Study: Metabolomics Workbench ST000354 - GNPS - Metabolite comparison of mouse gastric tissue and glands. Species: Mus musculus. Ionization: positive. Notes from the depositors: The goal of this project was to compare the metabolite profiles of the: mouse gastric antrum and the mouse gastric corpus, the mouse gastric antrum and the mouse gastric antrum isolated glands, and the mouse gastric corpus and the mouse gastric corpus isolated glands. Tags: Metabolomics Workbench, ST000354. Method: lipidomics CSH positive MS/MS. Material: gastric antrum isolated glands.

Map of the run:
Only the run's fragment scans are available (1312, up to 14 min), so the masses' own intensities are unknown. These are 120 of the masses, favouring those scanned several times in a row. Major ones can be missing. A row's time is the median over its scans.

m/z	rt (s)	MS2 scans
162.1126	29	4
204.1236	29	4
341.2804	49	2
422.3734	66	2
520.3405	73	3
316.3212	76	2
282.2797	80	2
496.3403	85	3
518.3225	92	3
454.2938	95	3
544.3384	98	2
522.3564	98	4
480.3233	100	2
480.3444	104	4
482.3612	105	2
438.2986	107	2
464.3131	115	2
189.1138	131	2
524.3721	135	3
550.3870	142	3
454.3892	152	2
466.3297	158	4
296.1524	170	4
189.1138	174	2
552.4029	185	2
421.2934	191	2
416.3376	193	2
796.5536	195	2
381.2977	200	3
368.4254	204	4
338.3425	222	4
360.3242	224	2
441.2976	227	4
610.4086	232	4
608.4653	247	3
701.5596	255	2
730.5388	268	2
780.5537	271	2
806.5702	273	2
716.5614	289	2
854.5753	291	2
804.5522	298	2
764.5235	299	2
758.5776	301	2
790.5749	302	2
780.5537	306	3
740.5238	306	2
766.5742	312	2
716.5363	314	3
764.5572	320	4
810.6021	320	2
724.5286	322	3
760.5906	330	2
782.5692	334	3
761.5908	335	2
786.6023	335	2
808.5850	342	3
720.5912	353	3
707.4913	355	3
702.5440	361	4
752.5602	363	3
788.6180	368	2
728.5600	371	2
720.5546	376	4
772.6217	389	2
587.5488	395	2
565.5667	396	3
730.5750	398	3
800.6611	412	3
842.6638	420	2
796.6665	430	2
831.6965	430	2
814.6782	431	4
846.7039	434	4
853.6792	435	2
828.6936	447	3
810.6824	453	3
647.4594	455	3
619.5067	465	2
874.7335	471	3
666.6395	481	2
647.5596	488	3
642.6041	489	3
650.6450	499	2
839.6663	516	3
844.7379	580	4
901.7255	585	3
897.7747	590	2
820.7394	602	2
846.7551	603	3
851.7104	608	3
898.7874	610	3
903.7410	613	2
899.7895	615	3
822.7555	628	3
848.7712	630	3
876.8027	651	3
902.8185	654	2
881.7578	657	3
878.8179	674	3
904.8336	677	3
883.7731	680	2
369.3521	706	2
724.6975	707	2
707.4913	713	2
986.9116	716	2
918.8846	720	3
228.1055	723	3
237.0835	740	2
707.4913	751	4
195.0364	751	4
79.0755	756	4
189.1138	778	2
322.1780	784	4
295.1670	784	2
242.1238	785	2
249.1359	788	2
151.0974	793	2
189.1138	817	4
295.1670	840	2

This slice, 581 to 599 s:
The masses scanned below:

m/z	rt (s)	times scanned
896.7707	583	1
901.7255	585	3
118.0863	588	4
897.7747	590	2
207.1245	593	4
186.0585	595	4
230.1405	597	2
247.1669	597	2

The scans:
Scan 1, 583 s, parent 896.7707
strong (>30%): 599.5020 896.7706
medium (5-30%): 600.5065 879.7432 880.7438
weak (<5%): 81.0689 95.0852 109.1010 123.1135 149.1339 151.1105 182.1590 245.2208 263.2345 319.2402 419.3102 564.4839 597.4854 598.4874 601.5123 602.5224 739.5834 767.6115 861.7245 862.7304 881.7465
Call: Lipid: TG 54:6 (C57H98O6, [M+NH4]+).
Peaks:
  95.0852: C7H11+
  109.1010: C8H13+
  599.5020: C39H67O4+
  879.7432: C57H99O6+ (loss of NH3)
  896.7706: precursor

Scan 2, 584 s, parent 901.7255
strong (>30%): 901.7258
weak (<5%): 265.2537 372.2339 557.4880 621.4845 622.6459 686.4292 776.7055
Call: Appears at about the same time as scan 1, and together they fit one molecule, C57H98O6, as [M+NH4]+ there and [M+Na]+ here. That would make the ion C57H98NaO6+.
Peaks:
  557.4880: C35H66NaO3+
  621.4845: C39H66NaO4+
  776.7055: C53H92O3+•
  901.7258: precursor

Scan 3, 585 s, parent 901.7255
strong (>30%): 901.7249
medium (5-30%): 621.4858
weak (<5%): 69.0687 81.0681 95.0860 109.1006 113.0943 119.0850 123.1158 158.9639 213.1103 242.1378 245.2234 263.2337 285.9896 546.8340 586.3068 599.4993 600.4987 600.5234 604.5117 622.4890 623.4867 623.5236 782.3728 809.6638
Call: Comes out with scan 1, and together they fit one molecule, C57H98O6, as [M+NH4]+ there and [M+Na]+ here. The ion is then C57H98NaO6+.
Peaks:
  95.0860: C7H11+
  109.1006: C8H13+
  119.0850: C9H11+
  123.1158: C9H15+
  213.1103: C9H18NaO4+
  263.2337: C16H32NaO+
  599.4993: C37H68NaO4+
  901.7249: precursor

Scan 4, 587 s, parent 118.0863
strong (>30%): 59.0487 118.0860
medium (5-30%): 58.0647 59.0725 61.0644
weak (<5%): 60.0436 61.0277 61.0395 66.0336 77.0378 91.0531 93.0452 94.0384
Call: Ion formula C5H12NO2+; adduct and structure open. (p = 1.00).
Peaks:
  58.0647: C3H8N+ (loss of C2H4O2)
  59.0487: C3H7O+ (loss of C2H5NO)
  60.0436: C2H6NO+ (loss of C3H6O)
  61.0644: C3H9O+ (loss of C2H3NO)
  118.0860: precursor
Structure candidates for C5H12NO2 [M]+, most likely first:
  methoxycarbonyl(trimethyl)azanium, COC(=O)[N+](C)(C)C 0.25
  C[N+](C)(C)COC=O (in silico) 0.04
  something else 0.71

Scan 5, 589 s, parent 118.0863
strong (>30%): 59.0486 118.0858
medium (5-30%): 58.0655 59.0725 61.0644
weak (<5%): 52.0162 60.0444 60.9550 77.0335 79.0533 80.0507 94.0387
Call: Ion formula C5H12NO2+; adduct and structure open. (p = 1.00).
Peaks:
  58.0655: C3H8N+ (loss of C2H4O2)
  59.0486: C3H7O+ (loss of C2H5NO)
  60.0444: C2H6NO+ (loss of C3H6O)
  61.0644: C3H9O+ (loss of C2H3NO)
  118.0858: precursor
Structure candidates for C5H12NO2 [M]+, most likely first:
  methoxycarbonyl(trimethyl)azanium, COC(=O)[N+](C)(C)C 0.26
  C[N+](C)(C)COC=O (in silico) 0.04
  something else 0.70

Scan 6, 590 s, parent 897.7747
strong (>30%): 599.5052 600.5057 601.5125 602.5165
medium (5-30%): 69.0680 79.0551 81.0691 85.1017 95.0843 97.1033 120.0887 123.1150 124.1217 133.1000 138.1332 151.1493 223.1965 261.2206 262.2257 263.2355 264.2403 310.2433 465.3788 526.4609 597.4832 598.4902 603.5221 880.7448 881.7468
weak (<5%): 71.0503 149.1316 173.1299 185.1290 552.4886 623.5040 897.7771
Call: Ion formula C57H102NO6+; adduct and structure open. The selected precursor is its M+1 isotope peak.

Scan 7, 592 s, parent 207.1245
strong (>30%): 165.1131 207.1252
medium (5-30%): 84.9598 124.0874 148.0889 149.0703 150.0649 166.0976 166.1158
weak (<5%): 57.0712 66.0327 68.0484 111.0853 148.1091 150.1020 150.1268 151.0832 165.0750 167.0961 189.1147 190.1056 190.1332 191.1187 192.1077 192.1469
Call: Likely formula C10H14N4O ([M+H]+, ion C10H15N4O+). (p = 0.83).
Peaks:
  124.0874: C6H10N3+ (loss of C4H5NO)
  149.0703: C8H9N2O+ (loss of C2H6N2)
  165.1131: C8H13N4+ (loss of C2H2O)
  166.0976: C8H12N3O+ (loss of C2H3N)
  207.1252: precursor

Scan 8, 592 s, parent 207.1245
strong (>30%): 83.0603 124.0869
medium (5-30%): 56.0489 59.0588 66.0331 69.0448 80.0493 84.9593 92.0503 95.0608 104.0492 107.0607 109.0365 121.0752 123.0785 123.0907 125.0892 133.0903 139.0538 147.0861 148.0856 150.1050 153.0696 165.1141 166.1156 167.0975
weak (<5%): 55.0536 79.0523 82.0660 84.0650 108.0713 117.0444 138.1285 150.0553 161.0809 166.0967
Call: Likely formula C10H14N4O ([M+H]+, ion C10H15N4O+). (p = 0.77).
Peaks:
  56.0489: C3H6N+
  66.0331: C4H4N+
  69.0448: C3H5N2+
  80.0493: C5H6N+
  82.0660: C5H8N+
  83.0603: C4H7N2+
  92.0503: C6H6N+
  95.0608: C5H7N2+
  104.0492: C7H6N+
  107.0607: C6H7N2+
  117.0444: C7H5N2+ (loss of C3H10N2O)
  121.0752: C7H9N2+ (loss of C3H6N2O)
  123.0785: C6H9N3+•
  123.0907: C7H11N2+ (loss of C3H4N2O)
  124.0869: C6H10N3+ (loss of C4H5NO)
  165.1141: C8H13N4+ (loss of C2H2O)
  166.0967: C8H12N3O+ (loss of C2H3N)

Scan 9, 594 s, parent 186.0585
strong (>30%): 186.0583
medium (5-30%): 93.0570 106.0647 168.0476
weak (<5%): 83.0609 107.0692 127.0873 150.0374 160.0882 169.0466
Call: Likely formula C8H11NO2S ([M+H]+, ion C8H12NO2S+). (p = 0.93).
Peaks:
  93.0570: C6H7N+•
  106.0647: C7H8N+ (loss of CH4O2S)
  150.0374: C8H8NS+ (loss of 2 H2O)
  168.0476: C8H10NOS+ (loss of H2O)
  186.0583: precursor

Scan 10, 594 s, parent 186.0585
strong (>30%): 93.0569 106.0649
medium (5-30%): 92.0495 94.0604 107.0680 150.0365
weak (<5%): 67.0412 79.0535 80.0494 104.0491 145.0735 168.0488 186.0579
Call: Likely formula C8H11NO2S ([M+H]+, ion C8H12NO2S+). (p = 0.99).
Peaks:
  92.0495: C6H6N+ (loss of C2H6O2S)
  93.0569: C6H7N+•
  106.0649: C7H8N+ (loss of CH4O2S)
  150.0365: C8H8NS+ (loss of 2 H2O)
  186.0579: precursor

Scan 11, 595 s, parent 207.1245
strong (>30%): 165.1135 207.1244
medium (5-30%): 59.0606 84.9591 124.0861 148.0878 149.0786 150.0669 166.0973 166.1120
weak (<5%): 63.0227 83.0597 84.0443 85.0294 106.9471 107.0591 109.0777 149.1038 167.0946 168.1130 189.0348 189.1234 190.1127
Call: Likely formula C10H14N4O ([M+H]+, ion C10H15N4O+). (p = 0.82).
Peaks:
  59.0606: C2H7N2+
  124.0861: C6H10N3+ (loss of C4H5NO)
  150.0669: C7H8N3O+ (loss of C3H7N)
  165.1135: C8H13N4+ (loss of C2H2O)
  166.0973: C8H12N3O+ (loss of C2H3N)
  207.1244: precursor

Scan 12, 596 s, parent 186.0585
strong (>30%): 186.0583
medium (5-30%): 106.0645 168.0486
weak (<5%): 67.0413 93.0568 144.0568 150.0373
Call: Likely formula C8H11NO2S ([M+H]+, ion C8H12NO2S+). (p = 0.93).
Peaks:
  93.0568: C6H7N+•
  106.0645: C7H8N+ (loss of CH4O2S)
  150.0373: C8H8NS+ (loss of 2 H2O)
  186.0583: precursor

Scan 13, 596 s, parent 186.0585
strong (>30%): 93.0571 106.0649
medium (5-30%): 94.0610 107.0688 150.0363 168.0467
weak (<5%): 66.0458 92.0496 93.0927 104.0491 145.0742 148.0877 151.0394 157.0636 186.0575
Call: Likely formula C8H11NO2S ([M+H]+, ion C8H12NO2S+). (p = 0.99).
Peaks:
  93.0571: C6H7N+•
  106.0649: C7H8N+ (loss of CH4O2S)
  150.0363: C8H8NS+ (loss of 2 H2O)
  168.0467: C8H10NOS+ (loss of H2O)
  186.0575: precursor

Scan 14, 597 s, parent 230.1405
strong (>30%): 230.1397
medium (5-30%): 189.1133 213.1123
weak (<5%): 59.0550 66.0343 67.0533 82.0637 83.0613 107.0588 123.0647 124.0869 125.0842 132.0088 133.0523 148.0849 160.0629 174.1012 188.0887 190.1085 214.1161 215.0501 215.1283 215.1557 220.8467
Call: Best ion formula, uncertain: C12H16N5+. (p = 0.76).
Peaks:
  66.0343: C4H4N+
  67.0533: C5H7+
  83.0613: C4H7N2+
  124.0869: C6H10N3+
  189.1133: C10H13N4+ (loss of C2H3N)
  190.1085: C9H12N5+ (loss of C3H4)
  213.1123: C12H13N4+ (loss of NH3)
  230.1397: precursor

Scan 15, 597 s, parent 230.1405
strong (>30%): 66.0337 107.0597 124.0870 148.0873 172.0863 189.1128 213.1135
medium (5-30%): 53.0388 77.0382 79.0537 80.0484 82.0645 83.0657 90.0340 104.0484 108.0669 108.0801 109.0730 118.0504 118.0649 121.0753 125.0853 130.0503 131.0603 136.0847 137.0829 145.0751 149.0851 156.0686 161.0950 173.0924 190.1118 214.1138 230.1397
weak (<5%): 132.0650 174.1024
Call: Best ion formula, uncertain: C12H16N5+. (p = 0.67).
Peaks:
  53.0388: C4H5+
  66.0337: C4H4N+
  77.0382: C6H5+
  79.0537: C6H7+
  80.0484: C5H6N+
  82.0645: C5H8N+
  90.0340: C6H4N+
  107.0597: C6H7N2+
  108.0801: C7H10N+
  118.0649: C8H8N+
  121.0753: C7H9N2+
  124.0870: C6H10N3+
  131.0603: C8H7N2+ (loss of C4H9N3)
  137.0829: C6H9N4+ (loss of C6H7N)
  145.0751: C9H9N2+ (loss of C3H7N3)
  148.0873: C8H10N3+ (loss of C4H6N2)
  172.0863: C10H10N3+ (loss of C2H6N2)
  174.1024: C10H12N3+ (loss of C2H4N2)
  189.1128: C10H13N4+ (loss of C2H3N)
  213.1135: C12H13N4+ (loss of NH3)
  230.1397: precursor

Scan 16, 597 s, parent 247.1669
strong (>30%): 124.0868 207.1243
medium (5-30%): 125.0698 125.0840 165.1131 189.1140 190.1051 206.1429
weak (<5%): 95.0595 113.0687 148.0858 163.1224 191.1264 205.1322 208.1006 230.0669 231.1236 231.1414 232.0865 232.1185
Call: Ion formula C12H19N6+; adduct and structure open. This ion alone may not settle the call. (p = 0.92).
Peaks:
  95.0595: C5H7N2+
  124.0868: C6H10N3+
  165.1131: C8H13N4+ (loss of C4H6N2)
  189.1140: C10H13N4+ (loss of C2H6N2)

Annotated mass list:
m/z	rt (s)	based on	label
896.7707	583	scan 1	TG 54:6, C57H98O6 [M+NH4]+
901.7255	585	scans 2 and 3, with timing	probably [M+Na]+ of the molecule that gives 896.7707 (TG 54:6)
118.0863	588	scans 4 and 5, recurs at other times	C5H12NO2+ (perhaps background, or a peak's tail)
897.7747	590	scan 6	perhaps an isotope peak of C57H102NO6+
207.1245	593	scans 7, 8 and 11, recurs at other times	probably C10H14N4O [M+H]+ (perhaps background, or a peak's tail)
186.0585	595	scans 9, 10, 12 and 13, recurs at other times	probably C8H11NO2S [M+H]+ (perhaps background, or a peak's tail)
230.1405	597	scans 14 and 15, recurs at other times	tentatively C12H16N5+ (perhaps background, or a peak's tail)
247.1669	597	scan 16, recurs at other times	probably C12H19N6+ (perhaps background, or a peak's tail)

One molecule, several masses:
- At 583 s, 2 masses probably come from one molecule, TG 54:6 (C57H98O6): 896.7707 [M+NH4]+ and 901.7255 [M+Na]+.